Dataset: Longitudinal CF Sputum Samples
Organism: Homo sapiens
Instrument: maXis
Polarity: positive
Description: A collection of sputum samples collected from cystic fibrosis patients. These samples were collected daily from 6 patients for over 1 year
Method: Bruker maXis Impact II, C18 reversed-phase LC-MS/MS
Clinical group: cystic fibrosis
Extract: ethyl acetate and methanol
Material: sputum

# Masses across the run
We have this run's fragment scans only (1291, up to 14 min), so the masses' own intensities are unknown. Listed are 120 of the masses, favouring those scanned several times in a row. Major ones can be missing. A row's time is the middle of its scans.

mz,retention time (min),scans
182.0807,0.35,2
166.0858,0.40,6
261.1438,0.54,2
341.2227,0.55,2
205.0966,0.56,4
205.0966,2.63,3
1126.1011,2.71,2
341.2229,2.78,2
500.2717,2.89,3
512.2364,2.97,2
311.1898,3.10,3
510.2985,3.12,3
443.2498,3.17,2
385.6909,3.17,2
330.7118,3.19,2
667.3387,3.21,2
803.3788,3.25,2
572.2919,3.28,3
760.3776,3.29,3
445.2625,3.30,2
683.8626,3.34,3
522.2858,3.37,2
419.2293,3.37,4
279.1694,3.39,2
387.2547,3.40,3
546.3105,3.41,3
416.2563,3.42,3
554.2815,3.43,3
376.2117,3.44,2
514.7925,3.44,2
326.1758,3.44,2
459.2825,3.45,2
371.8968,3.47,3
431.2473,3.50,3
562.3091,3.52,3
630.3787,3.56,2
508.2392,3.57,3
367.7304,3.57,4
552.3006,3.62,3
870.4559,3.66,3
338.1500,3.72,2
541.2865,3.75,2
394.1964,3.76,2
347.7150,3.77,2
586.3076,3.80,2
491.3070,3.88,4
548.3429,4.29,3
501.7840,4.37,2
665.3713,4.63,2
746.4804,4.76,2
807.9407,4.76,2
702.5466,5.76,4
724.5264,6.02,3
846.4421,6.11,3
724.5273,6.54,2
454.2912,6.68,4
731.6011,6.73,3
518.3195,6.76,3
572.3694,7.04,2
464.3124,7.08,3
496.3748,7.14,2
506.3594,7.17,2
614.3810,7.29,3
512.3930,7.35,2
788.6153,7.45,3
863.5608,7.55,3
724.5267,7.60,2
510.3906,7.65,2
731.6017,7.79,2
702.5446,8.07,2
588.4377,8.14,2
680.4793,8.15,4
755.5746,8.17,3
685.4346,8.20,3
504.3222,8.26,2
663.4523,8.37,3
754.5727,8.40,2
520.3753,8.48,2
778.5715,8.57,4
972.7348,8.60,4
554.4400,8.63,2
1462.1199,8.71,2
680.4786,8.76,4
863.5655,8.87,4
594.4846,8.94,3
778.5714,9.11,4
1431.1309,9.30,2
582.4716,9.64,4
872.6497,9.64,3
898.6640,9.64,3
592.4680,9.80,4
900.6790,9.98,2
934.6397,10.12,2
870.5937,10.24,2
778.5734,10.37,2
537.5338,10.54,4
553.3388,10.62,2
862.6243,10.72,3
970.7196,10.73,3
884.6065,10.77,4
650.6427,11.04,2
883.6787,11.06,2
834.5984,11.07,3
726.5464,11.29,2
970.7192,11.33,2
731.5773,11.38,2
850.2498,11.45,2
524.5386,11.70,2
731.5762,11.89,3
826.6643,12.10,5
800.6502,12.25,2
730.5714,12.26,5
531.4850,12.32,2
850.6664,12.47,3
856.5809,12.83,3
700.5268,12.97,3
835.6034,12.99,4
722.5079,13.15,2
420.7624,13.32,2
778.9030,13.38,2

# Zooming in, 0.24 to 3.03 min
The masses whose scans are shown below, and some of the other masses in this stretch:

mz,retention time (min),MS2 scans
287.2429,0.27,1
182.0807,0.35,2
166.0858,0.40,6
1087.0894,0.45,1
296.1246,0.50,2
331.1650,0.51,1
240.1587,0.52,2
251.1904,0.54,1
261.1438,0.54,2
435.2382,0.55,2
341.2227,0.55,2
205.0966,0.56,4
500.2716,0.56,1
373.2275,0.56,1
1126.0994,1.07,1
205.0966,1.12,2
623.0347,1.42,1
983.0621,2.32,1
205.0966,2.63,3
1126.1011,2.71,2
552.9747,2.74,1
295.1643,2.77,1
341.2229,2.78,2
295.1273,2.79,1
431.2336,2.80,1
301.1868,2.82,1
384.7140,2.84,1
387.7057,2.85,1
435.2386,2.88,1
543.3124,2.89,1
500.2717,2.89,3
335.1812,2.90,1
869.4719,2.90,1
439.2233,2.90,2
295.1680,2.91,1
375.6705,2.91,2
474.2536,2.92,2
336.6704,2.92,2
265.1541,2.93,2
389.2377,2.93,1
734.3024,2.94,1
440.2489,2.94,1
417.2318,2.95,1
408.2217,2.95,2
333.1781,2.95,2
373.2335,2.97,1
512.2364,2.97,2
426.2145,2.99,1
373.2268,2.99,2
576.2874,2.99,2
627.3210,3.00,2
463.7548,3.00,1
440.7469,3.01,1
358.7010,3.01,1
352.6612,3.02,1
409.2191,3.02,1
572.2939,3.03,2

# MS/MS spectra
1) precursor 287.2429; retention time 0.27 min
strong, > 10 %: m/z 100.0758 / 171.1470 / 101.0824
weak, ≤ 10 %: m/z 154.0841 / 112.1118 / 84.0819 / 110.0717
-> [M+H]+ of C14H30N4O2; best candidate, uncertain: N1,N12-Diacetylspermine, CC(=O)NCCCNCCCCNCCCNC(C)=O.
Candidates for C14H30N4O2 [M+H]+, with the chance of each:
  N1,N12-Diacetylspermine, CC(=O)NCCCNCCCCNCCCNC(C)=O 0.68
  not listed 0.32
Annotated peaks:
  112.1118 = C7H14N+
  110.0717 = C5H8N3+
  100.0758 = C5H10NO+

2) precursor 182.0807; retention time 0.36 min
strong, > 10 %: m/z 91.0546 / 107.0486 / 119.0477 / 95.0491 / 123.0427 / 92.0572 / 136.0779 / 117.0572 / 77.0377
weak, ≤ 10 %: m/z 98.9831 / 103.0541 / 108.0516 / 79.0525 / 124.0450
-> [M+H]+ of C9H11NO3; best candidate, uncertain: Tyrosine, NC(Cc1ccc(O)cc1)C(=O)O.
Candidates for C9H11NO3 [M+H]+, with the chance of each:
  Tyrosine, NC(Cc1ccc(O)cc1)C(=O)O 0.63
  not listed 0.37
Annotated peaks:
  117.0572 = C8H7N+•
  107.0486 = C7H7O+ loss of C2H5NO2
  103.0541 = C8H7+ loss of CH5NO3
  95.0491 = C6H7O+ loss of C3H5NO2
  91.0546 = C7H7+ loss of C2H5NO3
  77.0377 = C6H5+

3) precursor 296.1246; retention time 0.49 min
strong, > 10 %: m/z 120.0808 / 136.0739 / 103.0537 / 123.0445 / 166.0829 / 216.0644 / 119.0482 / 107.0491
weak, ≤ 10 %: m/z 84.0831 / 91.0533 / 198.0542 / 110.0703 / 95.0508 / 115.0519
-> Tentative composition C13H18N3O5+.
Candidates for C13H17N3O5 [M+H]+, with the chance of each:
  Asparaginyl-Tyrosine, NC(=O)CC(N)C(=O)NC(Cc1ccc(O)cc1)C(=O)O 0.24
  not listed 0.76
Annotated peaks:
  216.0644 = C12H10NO3+
  198.0542 = C12H8NO2+
  123.0445 = C7H7O2+
  120.0808 = C8H10N+
  119.0482 = C8H7O+
  110.0703 = C5H8N3+
  107.0491 = C7H7O+
  103.0537 = C8H7+
  91.0533 = C7H7+

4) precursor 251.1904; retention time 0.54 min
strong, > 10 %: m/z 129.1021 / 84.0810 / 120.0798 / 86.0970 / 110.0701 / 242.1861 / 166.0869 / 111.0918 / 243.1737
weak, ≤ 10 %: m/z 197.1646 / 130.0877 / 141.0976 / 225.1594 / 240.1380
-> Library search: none. No formula scored well.

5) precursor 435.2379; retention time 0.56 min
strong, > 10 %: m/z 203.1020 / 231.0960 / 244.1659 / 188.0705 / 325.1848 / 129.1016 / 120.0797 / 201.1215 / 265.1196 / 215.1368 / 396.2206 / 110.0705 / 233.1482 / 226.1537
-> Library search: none. No formula scored well. By mass alone: 129.1016 C6H13N2O+, 110.0705 C5H8N3+. Commonly read as 110.0705 (histidine immonium), though other structures fit.

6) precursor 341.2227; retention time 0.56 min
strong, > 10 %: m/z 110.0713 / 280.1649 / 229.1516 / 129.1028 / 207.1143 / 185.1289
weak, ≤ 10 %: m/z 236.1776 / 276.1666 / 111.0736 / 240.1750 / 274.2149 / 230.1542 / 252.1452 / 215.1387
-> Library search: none. No formula scored well. By mass alone: 110.0713 C5H8N3+. Commonly read as 110.0713 (histidine immonium), though other structures fit.

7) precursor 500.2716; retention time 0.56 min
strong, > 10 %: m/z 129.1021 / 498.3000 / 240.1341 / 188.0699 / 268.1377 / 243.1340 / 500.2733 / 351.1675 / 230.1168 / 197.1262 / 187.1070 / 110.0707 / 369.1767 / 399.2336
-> Tentative composition C22H38N5O8+.
Annotated peaks:
  500.2733 = C22H38N5O8+ precursor
  369.1767 = C16H25N4O6+
  268.1377 = C10H22NO7+
  243.1340 = C11H19N2O4+
  240.1341 = C11H18N3O3+
  230.1168 = C14H16NO2+
  197.1262 = C8H15N5O+•
  188.0699 = C11H10NO2+
  187.1070 = C8H15N2O3+
  129.1021 = C6H13N2O+
  110.0707 = C5H8N3+

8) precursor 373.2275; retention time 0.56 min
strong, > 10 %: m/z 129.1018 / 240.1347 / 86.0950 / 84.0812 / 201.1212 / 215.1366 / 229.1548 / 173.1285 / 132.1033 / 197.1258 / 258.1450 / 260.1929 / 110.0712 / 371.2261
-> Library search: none. No formula scored well. By mass alone: 173.1285 C8H17N2O2+, 129.1018 C6H13N2O+, 110.0712 C5H8N3+, 84.0812 C5H10N+. Commonly read as 84.0812 (lysine or pipecolate immonium), though other structures fit.

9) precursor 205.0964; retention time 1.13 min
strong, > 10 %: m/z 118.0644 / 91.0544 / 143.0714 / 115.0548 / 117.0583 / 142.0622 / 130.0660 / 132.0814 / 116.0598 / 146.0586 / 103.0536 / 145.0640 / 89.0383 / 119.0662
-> Composition C11H13N2O2+; not identified further. A better scan would help confirm this.
Annotated peaks:
  145.0640 = C10H9O+ loss of CH4N2O
  132.0814 = C9H10N+ loss of C2H3NO2
  118.0644 = C8H8N+ loss of C3H5NO2
  115.0548 = C9H7+ loss of C2H6N2O2
  103.0536 = C8H7+
  91.0544 = C7H7+
  89.0383 = C7H5+

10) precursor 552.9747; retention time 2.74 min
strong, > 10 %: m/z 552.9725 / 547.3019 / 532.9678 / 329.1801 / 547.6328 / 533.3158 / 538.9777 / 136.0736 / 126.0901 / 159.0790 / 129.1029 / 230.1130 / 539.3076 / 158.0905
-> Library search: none. No formula scored well. Neutral losses: HF to 532.9678.

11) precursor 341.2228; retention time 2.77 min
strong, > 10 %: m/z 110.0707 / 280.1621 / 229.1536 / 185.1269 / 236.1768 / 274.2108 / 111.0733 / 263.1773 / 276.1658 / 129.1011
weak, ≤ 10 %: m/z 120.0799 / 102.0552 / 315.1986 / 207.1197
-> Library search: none. No formula scored well. Neutral losses: C6H6 to 263.1773. By mass alone: 120.0799 C8H10N+, 110.0707 C5H8N3+, 102.0552 C4H8NO2+. Commonly read as 110.0707 (histidine immonium), though other structures fit.

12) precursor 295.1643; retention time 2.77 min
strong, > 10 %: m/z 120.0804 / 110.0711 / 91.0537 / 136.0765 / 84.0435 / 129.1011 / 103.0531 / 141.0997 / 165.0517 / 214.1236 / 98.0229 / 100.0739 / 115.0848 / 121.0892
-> C15H23N2O4+; most likely C15H22N2O4 as [M+H]+. No structure assigned.
Annotated peaks:
  129.1011 = C6H13N2O+
  121.0892 = C8H11N+•
  120.0804 = C8H10N+
  103.0531 = C8H7+
  98.0229 = C4H4NO2+
  91.0537 = C7H7+
  84.0435 = C4H6NO+

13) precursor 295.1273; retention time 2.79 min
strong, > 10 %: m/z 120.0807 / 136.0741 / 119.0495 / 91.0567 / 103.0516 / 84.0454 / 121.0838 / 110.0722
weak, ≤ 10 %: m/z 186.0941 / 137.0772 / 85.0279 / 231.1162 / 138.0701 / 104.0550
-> C14H19N2O5+; most likely C14H18N2O5 as [M+H]+. No structure assigned. A better scan would help confirm this.
Annotated peaks:
  120.0807 = C8H10N+
  119.0495 = C8H7O+
  85.0279 = C4H5O2+

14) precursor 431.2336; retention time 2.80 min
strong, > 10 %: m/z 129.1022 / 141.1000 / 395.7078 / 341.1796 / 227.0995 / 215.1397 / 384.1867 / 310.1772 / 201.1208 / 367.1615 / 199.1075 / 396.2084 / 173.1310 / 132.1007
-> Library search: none. No formula scored well. By mass alone: 129.1022 C6H13N2O+.

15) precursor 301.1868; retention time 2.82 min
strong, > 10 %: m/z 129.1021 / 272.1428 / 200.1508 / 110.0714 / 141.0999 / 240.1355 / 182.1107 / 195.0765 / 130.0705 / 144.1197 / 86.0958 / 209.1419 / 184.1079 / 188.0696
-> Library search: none. No formula scored well. By mass alone: 129.1021 C6H13N2O+, 110.0714 C5H8N3+, 86.0958 C5H12N+. Commonly read as 110.0714 (histidine immonium), 86.0958 (leucine or isoleucine immonium), though other structures fit.

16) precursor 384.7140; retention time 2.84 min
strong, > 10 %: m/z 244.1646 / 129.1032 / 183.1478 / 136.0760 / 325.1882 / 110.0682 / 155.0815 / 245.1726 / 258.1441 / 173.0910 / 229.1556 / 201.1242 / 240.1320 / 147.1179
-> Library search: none. No formula scored well. By mass alone: 173.0910 C7H13N2O3+, 155.0815 C7H11N2O2+.

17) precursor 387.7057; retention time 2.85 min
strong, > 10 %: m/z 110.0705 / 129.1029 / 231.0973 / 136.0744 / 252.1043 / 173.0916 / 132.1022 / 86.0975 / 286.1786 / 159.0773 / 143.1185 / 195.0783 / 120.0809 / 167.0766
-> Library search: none. No formula scored well. By mass alone: 173.0916 C7H13N2O3+, 120.0809 C8H10N+, 110.0705 C5H8N3+. Commonly read as 120.0809 (phenylalanine immonium), 110.0705 (histidine immonium), though other structures fit.

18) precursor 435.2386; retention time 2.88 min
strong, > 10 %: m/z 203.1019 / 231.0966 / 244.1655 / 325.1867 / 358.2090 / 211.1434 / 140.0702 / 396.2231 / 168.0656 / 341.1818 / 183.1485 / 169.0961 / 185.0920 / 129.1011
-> Likely magnesium adduct ion: MgC15H38N3O8Na+.

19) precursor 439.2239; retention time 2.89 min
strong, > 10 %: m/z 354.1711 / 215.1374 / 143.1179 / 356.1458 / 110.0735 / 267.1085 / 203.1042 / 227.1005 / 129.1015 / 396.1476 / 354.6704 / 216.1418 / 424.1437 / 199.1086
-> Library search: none. No formula scored well. By mass alone: 143.1179 C7H15N2O+, 129.1015 C6H13N2O+.

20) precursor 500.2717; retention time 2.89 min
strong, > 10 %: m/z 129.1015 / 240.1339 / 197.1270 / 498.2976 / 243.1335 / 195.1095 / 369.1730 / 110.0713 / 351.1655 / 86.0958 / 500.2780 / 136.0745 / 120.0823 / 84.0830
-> Tentative composition C22H38N5O8+.
Annotated peaks:
  351.1655 = C16H23N4O5+
  243.1335 = C11H19N2O4+
  240.1339 = C11H18N3O3+
  136.0745 = C8H10NO+
  129.1015 = C6H13N2O+
  110.0713 = C5H8N3+
  86.0958 = C5H12N+

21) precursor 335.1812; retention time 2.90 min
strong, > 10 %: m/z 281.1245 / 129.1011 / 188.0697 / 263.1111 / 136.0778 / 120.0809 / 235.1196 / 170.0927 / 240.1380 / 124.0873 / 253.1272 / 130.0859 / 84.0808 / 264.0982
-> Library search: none. No formula scored well. By mass alone: 130.0859 C6H12NO2+, 120.0809 C8H10N+, 84.0808 C5H10N+. Commonly read as 120.0809 (phenylalanine immonium), 84.0808 (lysine or pipecolate immonium), though other structures fit.

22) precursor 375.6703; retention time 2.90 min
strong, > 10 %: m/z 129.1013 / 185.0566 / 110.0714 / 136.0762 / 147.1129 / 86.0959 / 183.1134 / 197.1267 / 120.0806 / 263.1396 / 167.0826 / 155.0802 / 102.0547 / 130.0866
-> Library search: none. No formula scored well. By mass alone: 147.1129 C6H15N2O2+, 120.0806 C8H10N+, 110.0714 C5H8N3+, 102.0547 C4H8NO2+, 86.0959 C5H12N+. Commonly read as 120.0806 (phenylalanine immonium), 110.0714 (histidine immonium), 86.0959 (leucine or isoleucine immonium), though other structures fit.

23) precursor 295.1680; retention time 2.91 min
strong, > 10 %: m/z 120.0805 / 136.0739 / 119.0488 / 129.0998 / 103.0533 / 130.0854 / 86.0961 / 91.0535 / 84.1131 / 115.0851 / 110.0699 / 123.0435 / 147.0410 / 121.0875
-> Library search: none. No formula scored well. By mass alone: 123.0435 C7H7O2+, 120.0805 C8H10N+, 91.0535 C7H7+, 86.0961 C5H12N+. Commonly read as 120.0805 (phenylalanine immonium), 91.0535 (benzyl or tropylium), 86.0961 (leucine or isoleucine immonium), though other structures fit.

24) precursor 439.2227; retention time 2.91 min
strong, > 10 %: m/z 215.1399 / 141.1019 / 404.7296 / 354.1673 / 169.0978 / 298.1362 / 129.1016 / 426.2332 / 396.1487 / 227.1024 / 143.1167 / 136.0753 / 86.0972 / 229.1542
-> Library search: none. No formula scored well. By mass alone: 141.1019 C7H13N2O+, 136.0753 C8H10NO+, 129.1016 C6H13N2O+. Commonly read as 136.0753 (tyrosine immonium), though other structures fit.

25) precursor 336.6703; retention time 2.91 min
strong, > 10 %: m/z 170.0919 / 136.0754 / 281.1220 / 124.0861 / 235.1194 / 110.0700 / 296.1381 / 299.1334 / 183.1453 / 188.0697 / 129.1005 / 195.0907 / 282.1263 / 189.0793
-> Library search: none. No formula scored well. By mass alone: 136.0754 C8H10NO+, 124.0861 C6H10N3+. Commonly read as 136.0754 (tyrosine immonium), though other structures fit.

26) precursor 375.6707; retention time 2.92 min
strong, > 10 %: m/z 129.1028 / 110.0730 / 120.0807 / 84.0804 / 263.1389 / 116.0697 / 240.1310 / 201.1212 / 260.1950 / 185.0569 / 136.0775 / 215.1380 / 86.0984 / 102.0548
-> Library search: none. No formula scored well. By mass alone: 120.0807 C8H10N+, 116.0697 C5H10NO2+, 102.0548 C4H8NO2+, 84.0804 C5H10N+. Commonly read as 120.0807 (phenylalanine immonium), 84.0804 (lysine or pipecolate immonium), though other structures fit.

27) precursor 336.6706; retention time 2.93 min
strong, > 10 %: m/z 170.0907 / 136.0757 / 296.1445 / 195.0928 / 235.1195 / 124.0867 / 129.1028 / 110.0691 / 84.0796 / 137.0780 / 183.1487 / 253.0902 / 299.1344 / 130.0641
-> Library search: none. No formula scored well. By mass alone: 136.0757 C8H10NO+, 124.0867 C6H10N3+. Commonly read as 136.0757 (tyrosine immonium), though other structures fit.

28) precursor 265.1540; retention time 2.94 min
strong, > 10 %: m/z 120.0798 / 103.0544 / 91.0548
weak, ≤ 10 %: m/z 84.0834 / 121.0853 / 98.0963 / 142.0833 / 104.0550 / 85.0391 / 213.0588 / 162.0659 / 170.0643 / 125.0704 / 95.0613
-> C14H21N2O3+; most likely C14H20N2O3 as [M+H]+. No structure assigned. A better scan would help confirm this.
Annotated peaks:
  125.0704 = C6H9N2O+
  120.0798 = C8H10N+
  103.0544 = C8H7+
  98.0963 = C6H12N+
  91.0548 = C7H7+
  85.0391 = C3H5N2O+

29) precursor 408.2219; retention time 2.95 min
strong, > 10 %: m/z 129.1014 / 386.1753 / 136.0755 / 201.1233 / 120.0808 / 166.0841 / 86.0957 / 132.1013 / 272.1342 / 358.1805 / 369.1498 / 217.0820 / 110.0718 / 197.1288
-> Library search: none. No formula scored well. By mass alone: 136.0755 C8H10NO+, 132.1013 C6H14NO2+, 120.0808 C8H10N+, 86.0957 C5H12N+. Commonly read as 136.0755 (tyrosine immonium), 120.0808 (phenylalanine immonium), 86.0957 (leucine or isoleucine immonium), though other structures fit.

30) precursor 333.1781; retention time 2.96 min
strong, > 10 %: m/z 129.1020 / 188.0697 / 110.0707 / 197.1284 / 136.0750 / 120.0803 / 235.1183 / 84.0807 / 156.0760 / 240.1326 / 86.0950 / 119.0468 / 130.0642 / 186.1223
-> Tentative composition C16H26N2NaO4+. A better scan would help confirm this.
Annotated peaks:
  197.1284 = C10H17N2O2+
  136.0750 = C8H10NO+
  130.0642 = C9H8N+
  129.1020 = C6H13N2O+
  120.0803 = C8H10N+
  119.0468 = C6H8NaO+
  84.0807 = C5H10N+

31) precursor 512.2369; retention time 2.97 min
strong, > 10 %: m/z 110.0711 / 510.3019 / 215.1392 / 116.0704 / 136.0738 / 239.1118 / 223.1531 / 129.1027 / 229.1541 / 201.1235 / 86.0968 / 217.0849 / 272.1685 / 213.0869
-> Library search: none. No formula scored well. By mass alone: 116.0704 C5H10NO2+, 110.0711 C5H8N3+, 86.0968 C5H12N+. Commonly read as 110.0711 (histidine immonium), 86.0968 (leucine or isoleucine immonium), though other structures fit.

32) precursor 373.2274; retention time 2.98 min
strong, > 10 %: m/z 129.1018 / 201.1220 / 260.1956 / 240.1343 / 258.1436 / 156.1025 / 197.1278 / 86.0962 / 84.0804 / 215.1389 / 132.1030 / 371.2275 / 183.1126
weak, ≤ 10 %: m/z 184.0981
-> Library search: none. No formula scored well. By mass alone: 129.1018 C6H13N2O+, 86.0962 C5H12N+, 84.0804 C5H10N+. Commonly read as 86.0962 (leucine or isoleucine immonium), 84.0804 (lysine or pipecolate immonium), though other structures fit.

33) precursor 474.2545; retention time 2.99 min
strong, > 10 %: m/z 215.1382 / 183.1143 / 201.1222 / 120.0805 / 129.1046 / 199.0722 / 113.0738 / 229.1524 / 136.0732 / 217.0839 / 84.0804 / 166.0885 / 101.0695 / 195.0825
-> Tentative composition C20H36N5O8+. A better scan would help confirm this.
Annotated peaks:
  217.0839 = C11H11N3O2+•
  215.1382 = C10H19N2O3+
  201.1222 = C9H17N2O3+
  120.0805 = C8H10N+
  84.0804 = C5H10N+

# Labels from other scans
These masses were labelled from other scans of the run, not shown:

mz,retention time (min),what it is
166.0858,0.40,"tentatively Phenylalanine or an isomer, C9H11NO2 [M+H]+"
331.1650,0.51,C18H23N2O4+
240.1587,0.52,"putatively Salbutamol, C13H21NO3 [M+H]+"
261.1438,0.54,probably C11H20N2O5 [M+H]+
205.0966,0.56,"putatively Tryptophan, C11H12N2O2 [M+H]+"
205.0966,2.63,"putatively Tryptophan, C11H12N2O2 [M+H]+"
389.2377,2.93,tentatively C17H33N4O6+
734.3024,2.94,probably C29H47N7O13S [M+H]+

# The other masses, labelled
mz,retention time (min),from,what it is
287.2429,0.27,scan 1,"tentatively N1,N12-Diacetylspermine, C14H30N4O2 [M+H]+"
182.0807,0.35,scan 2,"tentatively Tyrosine, C9H11NO3 [M+H]+"
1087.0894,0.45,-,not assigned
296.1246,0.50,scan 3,tentatively C13H18N3O5+
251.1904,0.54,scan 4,not assigned
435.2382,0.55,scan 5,not assigned
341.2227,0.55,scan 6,not assigned
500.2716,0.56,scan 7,tentatively C22H38N5O8+
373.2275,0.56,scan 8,not assigned
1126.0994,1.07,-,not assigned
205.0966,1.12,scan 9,probably C11H13N2O2+
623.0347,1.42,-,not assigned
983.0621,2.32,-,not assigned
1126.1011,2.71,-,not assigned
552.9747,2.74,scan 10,not assigned
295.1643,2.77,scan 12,probably C15H22N2O4 [M+H]+
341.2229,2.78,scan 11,not assigned
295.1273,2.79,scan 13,probably C14H18N2O5 [M+H]+
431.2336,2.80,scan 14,not assigned
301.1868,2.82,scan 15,not assigned
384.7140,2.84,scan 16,not assigned
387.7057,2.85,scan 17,not assigned
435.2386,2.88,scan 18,probably a magnesium adduct ion
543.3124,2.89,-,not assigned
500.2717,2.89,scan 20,tentatively C22H38N5O8+
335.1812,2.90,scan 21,not assigned
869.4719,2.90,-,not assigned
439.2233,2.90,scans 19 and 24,not assigned
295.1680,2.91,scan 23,not assigned
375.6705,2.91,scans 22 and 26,not assigned
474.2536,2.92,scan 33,tentatively C20H36N5O8+
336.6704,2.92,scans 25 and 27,not assigned
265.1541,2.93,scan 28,probably C14H20N2O3 [M+H]+
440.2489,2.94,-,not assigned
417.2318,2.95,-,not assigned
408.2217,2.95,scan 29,not assigned
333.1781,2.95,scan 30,tentatively C16H26N2NaO4+
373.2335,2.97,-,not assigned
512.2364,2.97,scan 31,not assigned
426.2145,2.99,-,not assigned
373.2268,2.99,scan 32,not assigned
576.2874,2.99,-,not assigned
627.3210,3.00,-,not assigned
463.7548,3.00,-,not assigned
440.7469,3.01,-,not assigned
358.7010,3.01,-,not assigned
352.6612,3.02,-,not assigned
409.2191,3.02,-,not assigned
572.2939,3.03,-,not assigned